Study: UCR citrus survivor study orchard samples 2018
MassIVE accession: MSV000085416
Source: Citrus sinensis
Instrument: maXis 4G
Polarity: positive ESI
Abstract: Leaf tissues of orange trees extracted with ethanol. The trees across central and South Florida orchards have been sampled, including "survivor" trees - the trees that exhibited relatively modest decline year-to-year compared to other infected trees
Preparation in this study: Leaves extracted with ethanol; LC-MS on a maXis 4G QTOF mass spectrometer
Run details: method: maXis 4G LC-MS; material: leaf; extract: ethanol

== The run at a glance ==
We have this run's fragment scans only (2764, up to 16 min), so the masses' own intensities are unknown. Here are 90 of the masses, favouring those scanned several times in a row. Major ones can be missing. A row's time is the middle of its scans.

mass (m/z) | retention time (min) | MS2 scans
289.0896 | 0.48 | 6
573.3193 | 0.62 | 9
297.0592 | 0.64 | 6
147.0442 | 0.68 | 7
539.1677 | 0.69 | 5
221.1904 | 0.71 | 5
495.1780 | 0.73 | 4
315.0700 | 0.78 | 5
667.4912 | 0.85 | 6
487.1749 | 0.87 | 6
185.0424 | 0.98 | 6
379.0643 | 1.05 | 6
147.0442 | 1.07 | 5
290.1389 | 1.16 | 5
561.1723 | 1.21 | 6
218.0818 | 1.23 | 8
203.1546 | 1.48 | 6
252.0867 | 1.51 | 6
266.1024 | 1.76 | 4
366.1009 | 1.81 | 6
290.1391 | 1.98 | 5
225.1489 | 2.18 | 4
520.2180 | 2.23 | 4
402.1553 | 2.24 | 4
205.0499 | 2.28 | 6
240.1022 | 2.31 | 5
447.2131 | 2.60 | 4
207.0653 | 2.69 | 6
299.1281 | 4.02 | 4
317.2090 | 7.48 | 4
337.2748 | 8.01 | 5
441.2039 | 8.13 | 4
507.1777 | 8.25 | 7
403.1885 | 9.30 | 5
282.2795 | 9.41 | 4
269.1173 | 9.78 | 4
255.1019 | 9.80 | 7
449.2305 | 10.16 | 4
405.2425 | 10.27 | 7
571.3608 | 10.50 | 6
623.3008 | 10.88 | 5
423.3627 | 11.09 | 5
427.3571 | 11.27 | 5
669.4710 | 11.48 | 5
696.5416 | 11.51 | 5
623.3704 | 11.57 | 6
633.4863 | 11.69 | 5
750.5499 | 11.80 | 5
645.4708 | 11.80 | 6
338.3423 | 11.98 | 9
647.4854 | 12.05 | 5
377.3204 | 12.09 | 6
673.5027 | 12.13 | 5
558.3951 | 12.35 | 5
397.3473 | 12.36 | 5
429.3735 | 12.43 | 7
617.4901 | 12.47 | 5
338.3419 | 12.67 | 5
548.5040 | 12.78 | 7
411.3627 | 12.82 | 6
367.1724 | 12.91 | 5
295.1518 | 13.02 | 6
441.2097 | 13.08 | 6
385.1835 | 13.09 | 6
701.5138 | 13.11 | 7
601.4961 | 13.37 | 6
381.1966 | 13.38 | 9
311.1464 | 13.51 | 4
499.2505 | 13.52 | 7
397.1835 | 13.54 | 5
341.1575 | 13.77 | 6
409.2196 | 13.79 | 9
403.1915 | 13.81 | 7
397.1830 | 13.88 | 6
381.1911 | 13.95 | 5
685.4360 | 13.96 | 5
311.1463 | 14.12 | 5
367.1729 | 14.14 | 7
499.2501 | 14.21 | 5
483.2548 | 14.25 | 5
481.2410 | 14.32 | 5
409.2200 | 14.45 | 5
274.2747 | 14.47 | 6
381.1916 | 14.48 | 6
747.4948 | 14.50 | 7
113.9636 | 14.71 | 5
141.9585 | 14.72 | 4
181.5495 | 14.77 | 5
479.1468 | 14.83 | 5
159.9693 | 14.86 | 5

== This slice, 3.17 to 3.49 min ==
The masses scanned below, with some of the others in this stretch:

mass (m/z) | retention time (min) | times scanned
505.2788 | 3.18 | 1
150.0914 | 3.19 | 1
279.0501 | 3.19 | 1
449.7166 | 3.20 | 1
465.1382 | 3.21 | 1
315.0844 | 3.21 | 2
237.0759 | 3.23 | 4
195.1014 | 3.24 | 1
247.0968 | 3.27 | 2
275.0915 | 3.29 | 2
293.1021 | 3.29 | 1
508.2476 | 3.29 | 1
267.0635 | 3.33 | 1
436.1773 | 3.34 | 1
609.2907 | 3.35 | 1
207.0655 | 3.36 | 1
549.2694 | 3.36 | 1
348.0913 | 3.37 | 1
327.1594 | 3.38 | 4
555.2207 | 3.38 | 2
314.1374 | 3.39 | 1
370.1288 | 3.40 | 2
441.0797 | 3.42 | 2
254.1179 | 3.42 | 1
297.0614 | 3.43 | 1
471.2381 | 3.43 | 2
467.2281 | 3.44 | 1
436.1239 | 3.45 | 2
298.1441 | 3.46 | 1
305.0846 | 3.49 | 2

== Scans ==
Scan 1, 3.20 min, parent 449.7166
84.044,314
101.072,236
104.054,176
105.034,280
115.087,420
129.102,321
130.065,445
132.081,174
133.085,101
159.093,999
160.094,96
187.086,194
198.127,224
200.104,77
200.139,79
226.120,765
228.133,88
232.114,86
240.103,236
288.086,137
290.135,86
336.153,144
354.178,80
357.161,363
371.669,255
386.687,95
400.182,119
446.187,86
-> Precursor loses C6H6 to 371.669. Fragments with one fitting formula: 132.081 C9H10N+, 130.065 C9H8N+, 129.102 C6H13N2O+, 115.087 C5H11N2O+, 101.072 C4H9N2O+, 84.044 C4H6NO+.

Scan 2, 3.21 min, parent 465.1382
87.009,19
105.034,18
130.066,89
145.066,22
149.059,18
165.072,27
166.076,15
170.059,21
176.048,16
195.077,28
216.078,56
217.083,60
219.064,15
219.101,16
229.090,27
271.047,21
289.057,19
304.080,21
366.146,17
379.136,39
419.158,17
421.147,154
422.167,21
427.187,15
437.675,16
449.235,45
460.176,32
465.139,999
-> The ion is C20H26NaO11+. This scan alone may not settle the call. Confidence 0.91.
Fragment ions:
- 105.034 C7H5O+
- 149.059 C9H9O2+
- 195.077 C12H12NaO+
- 216.078 C13H12O3+•
- 217.083 C11H14NaO3+
- 219.064 C12H11O4+
- 219.101 C13H15O3+
- 304.080 C12H16O9+•
- 379.136 C17H24NaO8+ loss of C3H2O3
- 421.147 C19H26NaO9+ loss of CO2
- 465.139 C20H26NaO11+ (precursor)

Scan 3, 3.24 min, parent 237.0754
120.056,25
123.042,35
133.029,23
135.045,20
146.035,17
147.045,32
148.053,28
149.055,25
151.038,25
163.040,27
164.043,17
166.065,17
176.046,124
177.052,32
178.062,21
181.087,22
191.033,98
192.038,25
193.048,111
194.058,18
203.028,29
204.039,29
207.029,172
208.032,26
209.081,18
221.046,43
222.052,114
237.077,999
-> [M+H]+ of C12H12O5; a weak lead is 6,7,8-trimethoxychromen-2-one, COc1cc2ccc(=O)oc2c(OC)c1OC or something close to it. This scan alone may not settle the call. Confidence 0.65.
Fragment ions:
- 120.056 C8H8O+•
- 133.029 C8H5O2+ loss of C4H8O3
- 135.045 C8H7O2+ loss of C4H6O3
- 147.045 C9H7O2+ loss of C3H6O3
- 148.053 C9H8O2+•
- 151.038 C8H7O3+ loss of C4H6O2
- 176.046 C10H8O3+•
- 178.062 C10H10O3+•
- 191.033 C10H7O4+ loss of C2H6O
- 194.058 C10H10O4+•
- 207.029 C10H7O5+ loss of C2H6
- 209.081 C11H13O4+ loss of CO
- 222.052 C11H10O5+•
- 237.077 C12H13O5+ (precursor)
Possible structures for C12H12O5 [M+H]+ (probability):
- 6,7,8-trimethoxychromen-2-one, COc1cc2ccc(=O)oc2c(OC)c1OC 0.38
- 5,6,7-Trimethoxycoumarin, COc1cc2oc(=O)ccc2c(OC)c1OC 0.06
- 4,5,6-trimethoxy-1-benzofuran-2-carbaldehyde, COc1cc2oc(C=O)cc2c(OC)c1OC 0.05
- 4,5,6-trimethoxy-3H-indene-1,2-dione, COc1cc2c(c(OC)c1OC)CC(=O)C2=O 0.04
- not listed 0.47

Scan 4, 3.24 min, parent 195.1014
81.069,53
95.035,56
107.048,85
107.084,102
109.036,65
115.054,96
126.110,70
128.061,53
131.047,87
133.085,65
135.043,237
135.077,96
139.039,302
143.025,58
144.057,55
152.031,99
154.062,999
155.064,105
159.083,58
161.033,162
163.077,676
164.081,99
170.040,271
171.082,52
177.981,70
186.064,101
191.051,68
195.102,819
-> The ion is C11H15O3+.

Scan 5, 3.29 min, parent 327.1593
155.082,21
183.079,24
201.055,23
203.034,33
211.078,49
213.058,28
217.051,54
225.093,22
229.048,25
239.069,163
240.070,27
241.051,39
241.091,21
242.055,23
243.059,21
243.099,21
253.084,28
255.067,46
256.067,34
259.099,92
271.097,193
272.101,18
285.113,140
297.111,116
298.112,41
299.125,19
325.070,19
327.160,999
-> C20H23O4+; most likely C20H22O4 as [M+H]+. No structure assigned. This scan alone may not settle the call. Confidence 0.84.
Fragment ions:
- 183.079 C13H11O+ loss of C7H12O3
- 201.055 C12H9O3+ loss of C8H14O
- 203.034 C11H7O4+ loss of C9H16
- 239.069 C15H11O3+ loss of C5H12O
- 271.097 C16H15O4+ loss of C4H8
- 285.113 C17H17O4+ loss of C3H6
- 297.111 C18H17O4+ loss of C2H6
- 327.160 C20H23O4+ (precursor)
Possible structures for C20H22O4 [M+H]+ (probability):
- Dentatin, C=CC(C)(C)c1c2c(c(OC)c3ccc(=O)oc13)C=CC(C)(C)O2 0.29
- C=CC(C)(C)c1c(OC)c2c(c3ccc(=O)oc13)OC(C)(C)C=C2 0.11
- C=CCc1cc(OC)c(O)c(-c2cc(CC=C)c(O)c(OC)c2)c1 0.07
- not listed 0.53

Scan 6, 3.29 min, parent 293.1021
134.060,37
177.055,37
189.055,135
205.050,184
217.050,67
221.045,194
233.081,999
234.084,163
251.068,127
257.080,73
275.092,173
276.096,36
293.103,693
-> C15H17O6+; most likely C15H16O6 as [M+H]+. No structure assigned. Confidence 0.99. Class: Coumarins and derivatives.
Fragment ions:
- 189.055 C11H9O3+ loss of C4H8O3
- 205.050 C11H9O4+ loss of C4H8O2
- 217.050 C12H9O4+ loss of C3H8O2
- 221.045 C11H9O5+ loss of C4H8O
- 233.081 C13H13O4+ loss of C2H4O2
- 257.080 C15H13O4+ loss of 2 H2O
- 275.092 C15H15O5+ loss of H2O
- 293.103 C15H17O6+ (precursor)
Possible structures for C15H16O6 [M+H]+ (probability):
- Grandmarin, COc1cc2c(c3oc(=O)ccc13)C(O)C(O)C(C)(C)O2 0.32
- not listed 0.68

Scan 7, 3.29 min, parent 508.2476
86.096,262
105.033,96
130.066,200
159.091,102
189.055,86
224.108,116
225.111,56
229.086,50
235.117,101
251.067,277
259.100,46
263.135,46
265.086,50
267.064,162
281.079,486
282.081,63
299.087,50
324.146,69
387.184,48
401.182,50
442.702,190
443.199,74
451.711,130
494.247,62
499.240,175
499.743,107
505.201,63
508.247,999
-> Fragments with one fitting formula: 159.091 C10H11N2+, 86.096 C5H12N+.

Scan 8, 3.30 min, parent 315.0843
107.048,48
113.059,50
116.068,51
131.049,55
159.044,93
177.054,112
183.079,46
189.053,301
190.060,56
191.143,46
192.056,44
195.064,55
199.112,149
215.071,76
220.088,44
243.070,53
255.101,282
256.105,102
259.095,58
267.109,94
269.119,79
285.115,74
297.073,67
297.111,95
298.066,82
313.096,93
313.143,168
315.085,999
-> Best ion formula, uncertain: C15H16NaO6+.

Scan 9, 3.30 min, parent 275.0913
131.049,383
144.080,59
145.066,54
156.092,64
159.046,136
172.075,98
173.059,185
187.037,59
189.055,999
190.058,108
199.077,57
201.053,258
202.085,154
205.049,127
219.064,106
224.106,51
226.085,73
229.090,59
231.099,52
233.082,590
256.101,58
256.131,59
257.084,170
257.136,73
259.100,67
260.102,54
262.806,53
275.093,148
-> Elutes with scan 6, and the two masses fit one molecule, C15H16O6, as [M+H]+ there and [M+H-H2O]+ here. The ion is then C15H15O5+.
Fragment ions:
- 131.049 C9H7O+ loss of C6H8O4
- 145.066 C10H9O+ loss of C5H6O4
- 173.059 C11H9O2+ loss of C4H6O3
- 189.055 C11H9O3+ loss of C4H6O2
- 205.049 C11H9O4+ loss of C4H6O
- 219.064 C12H11O4+ loss of C3H4O
- 233.082 C13H13O4+ loss of C2H2O
- 275.093 C15H15O5+ (precursor)

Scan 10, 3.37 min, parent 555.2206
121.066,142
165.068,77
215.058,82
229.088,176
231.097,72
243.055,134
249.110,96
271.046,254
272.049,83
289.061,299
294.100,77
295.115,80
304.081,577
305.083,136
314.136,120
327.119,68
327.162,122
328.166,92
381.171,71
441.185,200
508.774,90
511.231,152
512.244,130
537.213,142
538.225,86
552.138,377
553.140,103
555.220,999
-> Best ion formula, uncertain: C28H36NaO10+. This scan alone may not settle the call.

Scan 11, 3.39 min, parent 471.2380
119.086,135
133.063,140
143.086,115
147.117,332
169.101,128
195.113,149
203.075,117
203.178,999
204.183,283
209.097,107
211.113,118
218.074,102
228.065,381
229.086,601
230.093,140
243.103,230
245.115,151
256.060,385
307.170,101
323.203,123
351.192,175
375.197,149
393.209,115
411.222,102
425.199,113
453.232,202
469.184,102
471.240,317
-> Best ion formula, uncertain: C27H35O7+. Another ion of the same compound would help confirm this.

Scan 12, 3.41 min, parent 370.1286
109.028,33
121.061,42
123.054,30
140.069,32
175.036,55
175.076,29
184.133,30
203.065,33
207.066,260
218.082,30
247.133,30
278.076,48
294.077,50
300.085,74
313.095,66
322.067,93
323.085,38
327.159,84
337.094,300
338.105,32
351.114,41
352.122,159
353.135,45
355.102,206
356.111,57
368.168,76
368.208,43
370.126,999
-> Best ion formula, uncertain: C20H20NO6+.

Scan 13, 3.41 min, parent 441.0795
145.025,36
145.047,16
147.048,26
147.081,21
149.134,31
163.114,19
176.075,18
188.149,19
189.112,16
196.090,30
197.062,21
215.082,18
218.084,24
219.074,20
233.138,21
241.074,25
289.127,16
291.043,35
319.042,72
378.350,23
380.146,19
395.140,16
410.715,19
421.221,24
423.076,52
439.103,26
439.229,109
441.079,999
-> Best ion formula, uncertain: C20H18NaO10+. This scan alone may not settle the call.

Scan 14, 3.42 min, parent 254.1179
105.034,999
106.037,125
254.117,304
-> Best ion formula, uncertain: C16H16NO2+. This scan alone may not settle the call. Confidence 0.89.
Fragment ions:
- 105.034 C7H5O+ loss of C9H11NO
- 254.117 C16H16NO2+ (precursor)

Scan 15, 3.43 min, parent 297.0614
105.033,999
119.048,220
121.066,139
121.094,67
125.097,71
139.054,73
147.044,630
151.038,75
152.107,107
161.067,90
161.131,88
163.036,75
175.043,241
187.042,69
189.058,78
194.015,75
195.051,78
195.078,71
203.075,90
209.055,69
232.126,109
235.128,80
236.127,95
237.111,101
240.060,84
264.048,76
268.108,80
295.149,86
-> Unassigned.

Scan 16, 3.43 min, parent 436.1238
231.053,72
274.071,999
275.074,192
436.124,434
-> C20H22NO10+; most likely C20H21NO10 as [M+H]+. No structure assigned. Confidence 0.92.
Fragment ions:
- 274.071 C14H12NO5+ loss of C6H10O5
- 436.124 C20H22NO10+ (precursor)

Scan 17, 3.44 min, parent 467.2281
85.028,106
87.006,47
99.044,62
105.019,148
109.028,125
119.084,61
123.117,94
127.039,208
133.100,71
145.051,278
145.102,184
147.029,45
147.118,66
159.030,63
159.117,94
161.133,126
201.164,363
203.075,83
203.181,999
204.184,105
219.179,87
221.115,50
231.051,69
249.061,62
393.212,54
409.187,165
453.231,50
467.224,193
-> Best ion formula, uncertain: C24H35O9+. Confidence 0.79.
Fragment ions:
- 85.028 C4H5O2+
- 99.044 C5H7O2+
- 105.019 C3H5O4+
- 109.028 C6H5O2+
- 123.117 C9H15+
- 127.039 C6H7O3+
- 145.102 C11H13+
- 147.029 C5H7O5+
- 159.117 C12H15+
- 161.133 C12H17+
- 201.164 C15H21+
- 249.061 C9H13O8+
- 409.187 C21H29O8+ loss of C3H6O
- 467.224 C24H35O9+ (precursor)

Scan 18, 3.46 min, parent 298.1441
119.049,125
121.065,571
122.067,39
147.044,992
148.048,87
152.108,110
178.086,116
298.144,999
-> [M+H]+ of C18H19NO3, probably CN(CCc1ccc(O)cc1)C(=O)C=Cc1ccc(O)cc1. Confidence 0.72.
Fragment ions:
- 119.049 C8H7O+ loss of C10H13NO2
- 121.065 C8H9O+ loss of C10H11NO2
- 147.044 C9H7O2+ coumaroyl acylium
- 152.108 C9H14NO+ (*N(C)CCc1ccc(O)cc1)
- 178.086 C10H12NO2+ loss of C8H8O
- 298.144 C18H20NO3+ (precursor)
Possible structures for C18H19NO3 [M+H]+ (probability):
- CN(CCc1ccc(O)cc1)C(=O)C=Cc1ccc(O)cc1 0.72
- not listed 0.28

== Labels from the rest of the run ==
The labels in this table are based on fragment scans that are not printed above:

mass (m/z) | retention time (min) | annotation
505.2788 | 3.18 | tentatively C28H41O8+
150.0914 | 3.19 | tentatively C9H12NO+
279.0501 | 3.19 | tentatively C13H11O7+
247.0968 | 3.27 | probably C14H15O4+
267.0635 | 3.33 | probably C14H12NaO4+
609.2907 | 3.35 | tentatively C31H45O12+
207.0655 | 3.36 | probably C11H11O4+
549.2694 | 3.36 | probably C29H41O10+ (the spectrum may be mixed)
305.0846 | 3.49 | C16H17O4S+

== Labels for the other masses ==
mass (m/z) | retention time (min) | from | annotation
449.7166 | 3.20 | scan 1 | unknown
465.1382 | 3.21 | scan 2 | probably C20H26NaO11+
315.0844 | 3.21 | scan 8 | tentatively C15H16NaO6+
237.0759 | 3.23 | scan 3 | tentatively 6,7,8-trimethoxychromen-2-one or an isomer, C12H12O5 [M+H]+
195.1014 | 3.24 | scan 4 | probably C11H15O3+
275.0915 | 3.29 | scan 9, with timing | probably [M+H-H2O]+ of the molecule that gives 293.1021 (C15H16O6)
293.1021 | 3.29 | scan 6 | probably C15H16O6 [M+H]+
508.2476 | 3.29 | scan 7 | unknown
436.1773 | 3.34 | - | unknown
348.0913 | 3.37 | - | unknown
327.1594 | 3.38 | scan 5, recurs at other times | probably C20H22O4 [M+H]+ (perhaps background, or a peak's tail)
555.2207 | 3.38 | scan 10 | tentatively C28H36NaO10+
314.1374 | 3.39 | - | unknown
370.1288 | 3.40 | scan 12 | tentatively C20H20NO6+
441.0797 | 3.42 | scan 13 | tentatively C20H18NaO10+
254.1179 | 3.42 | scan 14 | tentatively C16H16NO2+
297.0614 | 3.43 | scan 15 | unknown
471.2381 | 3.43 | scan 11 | tentatively C27H35O7+
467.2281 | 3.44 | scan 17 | tentatively C24H35O9+
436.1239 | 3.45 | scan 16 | probably C20H21NO10 [M+H]+
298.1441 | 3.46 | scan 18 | likely CN(CCc1ccc(O)cc1)C(=O)C=Cc1ccc(O)cc1, C18H19NO3 [M+H]+

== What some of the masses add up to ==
- At 3.29 min, 2 masses probably come from one molecule, C15H16O6: 293.1021 [M+H]+ and 275.0915 [M+H-H2O]+.